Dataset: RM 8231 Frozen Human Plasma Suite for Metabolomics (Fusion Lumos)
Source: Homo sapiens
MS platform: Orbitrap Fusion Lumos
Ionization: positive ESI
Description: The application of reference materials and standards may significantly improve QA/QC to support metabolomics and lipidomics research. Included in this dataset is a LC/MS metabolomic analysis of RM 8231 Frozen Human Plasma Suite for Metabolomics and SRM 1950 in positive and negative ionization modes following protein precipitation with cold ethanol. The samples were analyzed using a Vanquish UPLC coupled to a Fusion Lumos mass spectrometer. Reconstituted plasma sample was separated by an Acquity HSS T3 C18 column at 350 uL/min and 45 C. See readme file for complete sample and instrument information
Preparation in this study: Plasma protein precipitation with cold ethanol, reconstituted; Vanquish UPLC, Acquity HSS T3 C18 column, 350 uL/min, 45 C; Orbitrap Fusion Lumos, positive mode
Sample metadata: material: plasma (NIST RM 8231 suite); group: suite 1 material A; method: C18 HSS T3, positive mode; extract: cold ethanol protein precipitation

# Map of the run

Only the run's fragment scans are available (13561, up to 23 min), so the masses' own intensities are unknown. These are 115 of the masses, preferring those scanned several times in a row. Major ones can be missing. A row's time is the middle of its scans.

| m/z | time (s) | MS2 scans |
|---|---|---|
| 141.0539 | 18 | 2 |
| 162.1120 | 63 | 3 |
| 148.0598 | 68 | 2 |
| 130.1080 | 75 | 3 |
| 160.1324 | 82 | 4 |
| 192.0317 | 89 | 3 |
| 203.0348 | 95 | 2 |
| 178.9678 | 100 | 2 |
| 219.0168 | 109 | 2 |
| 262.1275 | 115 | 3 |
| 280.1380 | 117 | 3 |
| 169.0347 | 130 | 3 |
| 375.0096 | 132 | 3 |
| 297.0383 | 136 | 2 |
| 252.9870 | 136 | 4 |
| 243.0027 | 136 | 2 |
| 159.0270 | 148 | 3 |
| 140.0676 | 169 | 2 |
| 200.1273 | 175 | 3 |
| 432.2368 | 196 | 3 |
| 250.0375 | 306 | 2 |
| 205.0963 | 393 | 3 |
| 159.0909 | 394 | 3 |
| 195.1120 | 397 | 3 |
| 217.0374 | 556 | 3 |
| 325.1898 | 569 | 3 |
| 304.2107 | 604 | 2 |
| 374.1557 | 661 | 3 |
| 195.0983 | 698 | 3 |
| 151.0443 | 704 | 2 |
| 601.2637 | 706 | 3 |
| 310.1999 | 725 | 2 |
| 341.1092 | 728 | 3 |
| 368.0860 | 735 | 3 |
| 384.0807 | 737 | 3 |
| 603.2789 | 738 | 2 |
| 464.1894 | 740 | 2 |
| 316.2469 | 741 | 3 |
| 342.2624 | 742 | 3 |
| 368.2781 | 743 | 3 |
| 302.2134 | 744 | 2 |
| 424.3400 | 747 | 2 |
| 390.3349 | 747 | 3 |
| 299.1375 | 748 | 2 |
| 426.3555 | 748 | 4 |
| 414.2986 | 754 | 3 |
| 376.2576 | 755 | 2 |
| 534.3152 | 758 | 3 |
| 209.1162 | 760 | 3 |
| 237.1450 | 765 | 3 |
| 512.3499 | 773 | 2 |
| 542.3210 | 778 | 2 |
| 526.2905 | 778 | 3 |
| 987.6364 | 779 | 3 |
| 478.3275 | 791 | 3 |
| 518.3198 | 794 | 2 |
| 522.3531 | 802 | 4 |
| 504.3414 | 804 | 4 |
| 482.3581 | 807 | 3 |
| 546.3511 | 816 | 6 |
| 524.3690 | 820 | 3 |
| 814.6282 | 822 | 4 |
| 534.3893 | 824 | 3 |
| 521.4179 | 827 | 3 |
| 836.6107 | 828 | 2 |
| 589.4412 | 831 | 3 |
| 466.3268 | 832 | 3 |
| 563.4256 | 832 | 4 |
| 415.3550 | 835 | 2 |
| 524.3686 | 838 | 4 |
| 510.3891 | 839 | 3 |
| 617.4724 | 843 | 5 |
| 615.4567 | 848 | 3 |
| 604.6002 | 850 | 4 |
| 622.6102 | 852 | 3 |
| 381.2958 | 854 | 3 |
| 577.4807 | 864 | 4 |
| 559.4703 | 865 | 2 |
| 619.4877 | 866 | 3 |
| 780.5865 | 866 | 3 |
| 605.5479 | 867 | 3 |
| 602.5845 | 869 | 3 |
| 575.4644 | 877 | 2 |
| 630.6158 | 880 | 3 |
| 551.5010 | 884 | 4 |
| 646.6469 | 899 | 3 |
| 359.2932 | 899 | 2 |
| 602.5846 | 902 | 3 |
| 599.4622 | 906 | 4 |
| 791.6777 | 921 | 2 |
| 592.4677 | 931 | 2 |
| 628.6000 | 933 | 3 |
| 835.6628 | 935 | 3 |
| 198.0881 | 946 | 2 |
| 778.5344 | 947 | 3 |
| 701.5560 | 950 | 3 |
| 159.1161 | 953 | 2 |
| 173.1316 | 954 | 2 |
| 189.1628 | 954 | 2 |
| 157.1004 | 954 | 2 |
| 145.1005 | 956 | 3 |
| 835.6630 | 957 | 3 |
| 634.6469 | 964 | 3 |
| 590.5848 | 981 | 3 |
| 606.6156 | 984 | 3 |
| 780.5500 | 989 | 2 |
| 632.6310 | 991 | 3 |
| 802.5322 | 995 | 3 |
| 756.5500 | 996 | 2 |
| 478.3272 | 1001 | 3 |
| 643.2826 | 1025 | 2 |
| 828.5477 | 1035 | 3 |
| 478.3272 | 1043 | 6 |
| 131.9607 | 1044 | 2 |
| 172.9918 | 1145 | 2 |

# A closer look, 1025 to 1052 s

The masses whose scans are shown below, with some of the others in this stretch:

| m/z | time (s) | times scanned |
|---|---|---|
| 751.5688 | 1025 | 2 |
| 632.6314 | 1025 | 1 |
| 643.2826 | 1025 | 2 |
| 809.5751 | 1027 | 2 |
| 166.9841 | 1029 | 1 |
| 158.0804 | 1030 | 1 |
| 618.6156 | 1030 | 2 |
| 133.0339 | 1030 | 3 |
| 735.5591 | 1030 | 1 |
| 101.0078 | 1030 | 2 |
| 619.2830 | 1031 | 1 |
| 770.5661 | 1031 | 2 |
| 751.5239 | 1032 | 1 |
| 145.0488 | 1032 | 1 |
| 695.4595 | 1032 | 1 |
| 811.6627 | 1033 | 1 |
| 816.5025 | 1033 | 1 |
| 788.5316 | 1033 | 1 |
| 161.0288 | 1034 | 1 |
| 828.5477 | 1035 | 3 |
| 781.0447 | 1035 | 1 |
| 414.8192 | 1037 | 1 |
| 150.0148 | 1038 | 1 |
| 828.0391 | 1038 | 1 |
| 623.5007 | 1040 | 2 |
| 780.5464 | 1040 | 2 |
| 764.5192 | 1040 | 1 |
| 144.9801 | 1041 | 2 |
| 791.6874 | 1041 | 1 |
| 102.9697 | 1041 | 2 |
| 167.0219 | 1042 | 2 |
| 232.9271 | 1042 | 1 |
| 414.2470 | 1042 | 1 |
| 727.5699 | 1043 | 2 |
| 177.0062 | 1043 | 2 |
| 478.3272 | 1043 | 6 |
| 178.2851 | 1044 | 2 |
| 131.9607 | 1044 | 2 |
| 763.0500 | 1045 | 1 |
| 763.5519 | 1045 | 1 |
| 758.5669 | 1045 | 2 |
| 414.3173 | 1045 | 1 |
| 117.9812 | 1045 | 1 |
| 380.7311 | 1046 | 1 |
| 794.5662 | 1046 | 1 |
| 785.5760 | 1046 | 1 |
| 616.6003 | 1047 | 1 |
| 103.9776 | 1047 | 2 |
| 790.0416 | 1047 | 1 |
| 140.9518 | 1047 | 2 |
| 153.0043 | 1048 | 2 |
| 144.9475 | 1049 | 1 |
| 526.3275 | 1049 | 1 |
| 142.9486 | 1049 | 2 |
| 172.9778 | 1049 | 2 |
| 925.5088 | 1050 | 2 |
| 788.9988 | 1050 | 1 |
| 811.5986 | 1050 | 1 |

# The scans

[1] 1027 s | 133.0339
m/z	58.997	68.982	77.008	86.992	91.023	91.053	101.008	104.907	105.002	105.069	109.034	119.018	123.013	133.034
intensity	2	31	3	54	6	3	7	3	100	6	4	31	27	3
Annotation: Reads as magnesium adduct ion (MgC3H9O4+). (p = 0.97)

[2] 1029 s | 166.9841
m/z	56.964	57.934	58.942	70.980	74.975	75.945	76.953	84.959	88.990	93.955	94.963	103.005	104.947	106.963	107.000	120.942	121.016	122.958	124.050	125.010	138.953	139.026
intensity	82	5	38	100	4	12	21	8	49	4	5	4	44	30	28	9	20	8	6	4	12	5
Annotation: Likely inorganic or metal-containing ion. (p = 0.80)

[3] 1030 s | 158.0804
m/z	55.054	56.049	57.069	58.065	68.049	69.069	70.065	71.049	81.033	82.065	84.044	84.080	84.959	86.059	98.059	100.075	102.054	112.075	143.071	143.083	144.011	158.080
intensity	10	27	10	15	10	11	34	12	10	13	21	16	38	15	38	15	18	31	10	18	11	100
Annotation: C7H12NO3+; most likely C7H11NO3 as [M+H]+. No structure assigned. (p = 0.71).
Assigned peaks:
  m/z 55.054 C4H7+
  m/z 56.049 C3H6N+
  m/z 57.069 C4H9+
  m/z 58.065 C3H8N+
  m/z 68.049 C4H6N+
  m/z 69.069 C5H9+
  m/z 70.065 C4H8N+
  m/z 71.049 C4H7O+
  m/z 81.033 C5H5O+
  m/z 82.065 C5H8N+
  m/z 84.044 C4H6NO+
  m/z 84.080 C5H10N+
  m/z 86.059 C4H8NO+
  m/z 98.059 C5H8NO+
  m/z 100.075 C5H10NO+
  m/z 102.054 C4H8NO2+
  m/z 112.075 C6H10NO+
  m/z 158.080 C7H12NO3+ precursor

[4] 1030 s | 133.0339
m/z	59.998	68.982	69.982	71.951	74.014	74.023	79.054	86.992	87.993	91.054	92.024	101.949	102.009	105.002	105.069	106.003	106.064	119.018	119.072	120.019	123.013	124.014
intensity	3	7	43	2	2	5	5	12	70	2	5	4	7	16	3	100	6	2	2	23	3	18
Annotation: Reads as magnesium adduct ion (MgC3H9O4+). This scan alone may not settle the call. (p = 0.95)

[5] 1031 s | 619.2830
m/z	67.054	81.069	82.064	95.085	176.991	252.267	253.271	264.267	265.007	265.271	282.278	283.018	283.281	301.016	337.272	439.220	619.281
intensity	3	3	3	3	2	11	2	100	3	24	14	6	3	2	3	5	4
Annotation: Candidate ion formulas, none certain: C31H43N2O11+, score 0.13.

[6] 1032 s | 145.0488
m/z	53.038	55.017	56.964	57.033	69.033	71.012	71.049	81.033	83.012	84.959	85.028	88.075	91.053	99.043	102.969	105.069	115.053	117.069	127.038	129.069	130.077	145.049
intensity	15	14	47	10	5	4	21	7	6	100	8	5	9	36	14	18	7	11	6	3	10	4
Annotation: Ion formula C6H9O4+; adduct and structure open. Much of the strong signal is not assigned to this ion.

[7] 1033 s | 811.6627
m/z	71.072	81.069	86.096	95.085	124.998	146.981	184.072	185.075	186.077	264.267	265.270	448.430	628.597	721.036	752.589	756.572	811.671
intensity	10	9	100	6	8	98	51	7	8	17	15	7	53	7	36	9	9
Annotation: Probably SM 42:3;O2, C47H91N2O6P, as [M+H]+. This scan alone may not settle the call. (p = 0.73).
Assigned peaks:
  m/z 81.069 C6H9+
  m/z 86.096 C5H12N+
  m/z 95.085 C7H11+
  m/z 184.072 C5H15NO4P+
  m/z 264.267 C18H34N+
  m/z 628.597 C42H78NO2+
  m/z 752.589 C44H83NO6P+
  m/z 811.671 C47H92N2O6P+ precursor

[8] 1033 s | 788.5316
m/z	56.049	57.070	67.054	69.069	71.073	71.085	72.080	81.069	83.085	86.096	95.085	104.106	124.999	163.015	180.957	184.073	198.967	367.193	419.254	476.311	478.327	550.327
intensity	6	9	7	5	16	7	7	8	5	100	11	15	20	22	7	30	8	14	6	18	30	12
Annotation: By mass alone: 104.106 C5H14NO+, 95.085 C7H11+, 86.096 C5H12N+, 83.085 C6H11+, 81.069 C6H9+, 72.080 C4H10N+, 71.085 C5H11+, 69.069 C5H9+, 67.054 C5H7+, 57.070 C4H9+, 56.049 C3H6N+.

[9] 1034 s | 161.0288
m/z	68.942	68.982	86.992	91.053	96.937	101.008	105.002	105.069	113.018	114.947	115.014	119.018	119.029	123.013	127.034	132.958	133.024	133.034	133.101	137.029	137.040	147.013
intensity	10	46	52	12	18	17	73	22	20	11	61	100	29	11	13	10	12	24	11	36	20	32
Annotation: Neutral losses: CO to 133.034, C2H2O to 119.018, C2H4O2 to 101.008.

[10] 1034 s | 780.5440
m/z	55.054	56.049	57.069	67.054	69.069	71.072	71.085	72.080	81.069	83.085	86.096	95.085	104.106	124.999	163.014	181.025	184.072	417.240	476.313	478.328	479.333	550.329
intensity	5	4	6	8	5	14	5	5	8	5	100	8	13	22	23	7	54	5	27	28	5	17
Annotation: By mass alone: 104.106 C5H14NO+, 95.085 C7H11+, 86.096 C5H12N+, 83.085 C6H11+, 81.069 C6H9+, 71.085 C5H11+, 69.069 C5H9+, 67.054 C5H7+, 57.069 C4H9+.

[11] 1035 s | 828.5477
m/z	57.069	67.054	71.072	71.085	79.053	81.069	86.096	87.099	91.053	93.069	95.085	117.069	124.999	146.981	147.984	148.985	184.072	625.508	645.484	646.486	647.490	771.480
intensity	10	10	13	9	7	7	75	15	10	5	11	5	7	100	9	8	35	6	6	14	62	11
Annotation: C46H80NNaO8P+; most likely C46H80NO8P as [M+Na]+. No structure assigned. (p = 0.82). Likely class: Glycerophospholipids.
Assigned peaks:
  m/z 57.069 C4H9+
  m/z 67.054 C5H7+
  m/z 71.085 C5H11+
  m/z 79.053 C6H7+
  m/z 81.069 C6H9+
  m/z 86.096 C5H12N+
  m/z 91.053 C7H7+
  m/z 93.069 C7H9+
  m/z 95.085 C7H11+
  m/z 117.069 C9H9+
  m/z 146.981 C2H5NaO4P+
  m/z 645.484 C43H65O4+

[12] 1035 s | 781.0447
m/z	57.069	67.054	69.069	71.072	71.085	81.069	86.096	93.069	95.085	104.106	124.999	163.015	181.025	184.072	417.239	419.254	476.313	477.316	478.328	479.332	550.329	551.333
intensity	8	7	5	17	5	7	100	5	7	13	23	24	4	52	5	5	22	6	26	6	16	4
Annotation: By mass alone: 104.106 C5H14NO+, 95.085 C7H11+, 93.069 C7H9+, 86.096 C5H12N+, 81.069 C6H9+, 71.085 C5H11+, 67.054 C5H7+, 57.069 C4H9+.

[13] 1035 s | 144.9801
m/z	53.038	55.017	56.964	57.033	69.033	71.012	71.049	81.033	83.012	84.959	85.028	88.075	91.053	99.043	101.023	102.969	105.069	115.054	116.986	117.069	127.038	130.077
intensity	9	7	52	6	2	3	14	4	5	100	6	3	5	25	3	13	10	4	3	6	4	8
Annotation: Likely inorganic or metal-containing ion. This scan alone may not settle the call. (p = 0.78)

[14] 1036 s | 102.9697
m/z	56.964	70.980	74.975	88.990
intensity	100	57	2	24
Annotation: Likely inorganic or metal-containing ion. (p = 0.80)

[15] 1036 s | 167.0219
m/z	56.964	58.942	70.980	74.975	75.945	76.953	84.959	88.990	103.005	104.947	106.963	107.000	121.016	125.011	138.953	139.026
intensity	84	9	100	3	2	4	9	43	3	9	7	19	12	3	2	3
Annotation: Likely inorganic or metal-containing ion. (p = 0.80)

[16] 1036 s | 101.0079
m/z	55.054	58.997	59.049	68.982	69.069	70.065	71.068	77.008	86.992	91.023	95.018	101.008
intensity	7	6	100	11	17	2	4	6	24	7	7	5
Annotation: Reads as magnesium adduct ion (MgC2H5O3+). This scan alone may not settle the call. (p = 0.95)

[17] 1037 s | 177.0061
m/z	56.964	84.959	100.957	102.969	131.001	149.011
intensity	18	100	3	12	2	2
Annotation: Likely inorganic or metal-containing ion. (p = 0.80)

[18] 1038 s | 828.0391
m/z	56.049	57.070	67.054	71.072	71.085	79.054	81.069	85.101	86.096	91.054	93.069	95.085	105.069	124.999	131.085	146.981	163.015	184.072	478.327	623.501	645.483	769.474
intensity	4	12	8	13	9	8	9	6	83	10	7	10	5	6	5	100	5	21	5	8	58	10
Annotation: By mass alone: 95.085 C7H11+, 93.069 C7H9+, 91.054 C7H7+, 86.096 C5H12N+, 85.101 C6H13+, 81.069 C6H9+, 79.054 C6H7+, 71.085 C5H11+, 67.054 C5H7+, 57.070 C4H9+.

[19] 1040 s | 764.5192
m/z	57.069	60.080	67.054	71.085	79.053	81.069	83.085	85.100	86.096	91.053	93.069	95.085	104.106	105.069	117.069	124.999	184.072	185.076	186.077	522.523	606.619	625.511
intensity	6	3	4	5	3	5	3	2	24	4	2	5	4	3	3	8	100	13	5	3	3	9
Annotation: Tentative composition C43H75NO8P+. (p = 0.76).
Assigned peaks:
  m/z 57.069 C4H9+
  m/z 67.054 C5H7+
  m/z 71.085 C5H11+
  m/z 81.069 C6H9+
  m/z 86.096 C5H12N+
  m/z 91.053 C7H7+
  m/z 95.085 C7H11+
  m/z 104.106 C5H14NO+
  m/z 124.999 C2H6O4P+
  m/z 184.072 C5H15NO4P+

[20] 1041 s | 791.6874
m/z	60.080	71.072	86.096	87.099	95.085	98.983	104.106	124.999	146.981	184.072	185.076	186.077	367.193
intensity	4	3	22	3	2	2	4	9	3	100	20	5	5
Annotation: Probably SM 40:0;O2, C45H93N2O6P, as [M+H]+. The selected precursor is its M+2 isotope peak. (p = 0.71)

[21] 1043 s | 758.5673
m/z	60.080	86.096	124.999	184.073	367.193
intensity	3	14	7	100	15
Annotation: Lipid: PC 34:2 (C42H80NO8P, [M+H]+).
Assigned peaks:
  m/z 86.096 C5H12N+
  m/z 124.999 C2H6O4P+
  m/z 184.073 C5H15NO4P+

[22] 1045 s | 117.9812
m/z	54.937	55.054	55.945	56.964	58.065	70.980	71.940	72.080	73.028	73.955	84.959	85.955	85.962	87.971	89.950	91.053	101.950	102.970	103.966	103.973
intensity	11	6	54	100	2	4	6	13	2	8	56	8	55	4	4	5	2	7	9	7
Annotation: Likely inorganic or metal-containing ion. (p = 0.80)

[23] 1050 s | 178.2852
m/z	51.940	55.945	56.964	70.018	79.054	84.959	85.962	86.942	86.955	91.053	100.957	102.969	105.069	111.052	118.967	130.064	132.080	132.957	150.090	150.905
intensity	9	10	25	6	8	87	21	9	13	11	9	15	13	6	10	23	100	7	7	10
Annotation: Unassigned.

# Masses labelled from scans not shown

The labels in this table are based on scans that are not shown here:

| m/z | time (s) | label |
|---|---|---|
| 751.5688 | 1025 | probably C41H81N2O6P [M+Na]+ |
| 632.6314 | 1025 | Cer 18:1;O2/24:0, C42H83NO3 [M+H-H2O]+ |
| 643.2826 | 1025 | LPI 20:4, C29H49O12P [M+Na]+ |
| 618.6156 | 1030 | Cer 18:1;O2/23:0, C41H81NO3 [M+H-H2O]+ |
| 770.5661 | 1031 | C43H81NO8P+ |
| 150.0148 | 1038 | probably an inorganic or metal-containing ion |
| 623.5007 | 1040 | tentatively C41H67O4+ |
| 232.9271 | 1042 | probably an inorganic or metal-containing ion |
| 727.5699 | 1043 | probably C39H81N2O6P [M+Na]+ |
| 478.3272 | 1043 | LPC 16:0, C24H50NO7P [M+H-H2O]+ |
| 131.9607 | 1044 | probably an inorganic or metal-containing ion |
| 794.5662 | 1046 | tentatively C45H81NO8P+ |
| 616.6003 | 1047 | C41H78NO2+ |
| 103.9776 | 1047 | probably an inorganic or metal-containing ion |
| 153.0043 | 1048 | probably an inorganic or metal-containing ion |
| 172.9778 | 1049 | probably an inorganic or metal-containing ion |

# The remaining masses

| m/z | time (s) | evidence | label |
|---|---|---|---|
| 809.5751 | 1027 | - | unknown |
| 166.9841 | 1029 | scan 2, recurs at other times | probably an inorganic or metal-containing ion (perhaps background, or a peak's tail) |
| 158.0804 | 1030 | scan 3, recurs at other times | probably C7H11NO3 [M+H]+ (perhaps background, or a peak's tail) |
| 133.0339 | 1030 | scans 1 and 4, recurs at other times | probably a magnesium adduct ion (perhaps background, or a peak's tail) |
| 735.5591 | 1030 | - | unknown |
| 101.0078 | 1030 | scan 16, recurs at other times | probably a magnesium adduct ion (perhaps background, or a peak's tail) |
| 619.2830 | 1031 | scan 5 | unknown |
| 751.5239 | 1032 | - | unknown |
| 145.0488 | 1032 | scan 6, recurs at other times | probably C6H9O4+ (the spectrum may be mixed) (perhaps background, or a peak's tail) |
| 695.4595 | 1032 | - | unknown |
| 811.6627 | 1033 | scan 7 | likely SM 42:3;O2, C47H91N2O6P [M+H]+ |
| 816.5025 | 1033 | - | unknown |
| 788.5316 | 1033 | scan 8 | unknown |
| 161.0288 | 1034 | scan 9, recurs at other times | unknown (perhaps background, or a peak's tail) |
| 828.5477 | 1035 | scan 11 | probably C46H80NO8P [M+Na]+ |
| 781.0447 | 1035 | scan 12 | unknown |
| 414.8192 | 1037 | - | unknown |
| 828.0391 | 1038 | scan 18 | unknown |
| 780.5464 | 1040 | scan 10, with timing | probably [M+Na]+ of the molecule that gives 758.5669 (PC 34:2) |
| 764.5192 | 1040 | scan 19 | tentatively C43H75NO8P+ |
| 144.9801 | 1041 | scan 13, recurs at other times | probably an inorganic or metal-containing ion (perhaps background, or a peak's tail) |
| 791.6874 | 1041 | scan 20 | perhaps an isotope peak of C45H94N2O6P+ |
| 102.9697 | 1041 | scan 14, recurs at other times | probably an inorganic or metal-containing ion (perhaps background, or a peak's tail) |
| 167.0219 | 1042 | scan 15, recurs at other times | probably an inorganic or metal-containing ion (perhaps background, or a peak's tail) |
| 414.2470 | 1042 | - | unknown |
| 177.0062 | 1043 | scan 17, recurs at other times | probably an inorganic or metal-containing ion (perhaps background, or a peak's tail) |
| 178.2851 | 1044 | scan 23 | unknown |
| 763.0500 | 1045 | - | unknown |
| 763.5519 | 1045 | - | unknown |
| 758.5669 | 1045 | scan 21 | PC 34:2, C42H80NO8P [M+H]+ |
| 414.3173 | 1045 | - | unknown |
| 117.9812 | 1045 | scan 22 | probably an inorganic or metal-containing ion |
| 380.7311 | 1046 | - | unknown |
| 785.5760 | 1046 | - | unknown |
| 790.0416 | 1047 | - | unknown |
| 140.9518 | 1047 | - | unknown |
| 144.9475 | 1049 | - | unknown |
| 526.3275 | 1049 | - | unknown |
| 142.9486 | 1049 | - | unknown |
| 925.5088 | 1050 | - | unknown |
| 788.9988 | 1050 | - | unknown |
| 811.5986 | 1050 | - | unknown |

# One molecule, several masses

- At 1045 s, 2 masses probably come from one molecule, PC 34:2 (C42H80NO8P): 758.5669 [M+H]+ and 780.5464 [M+Na]+.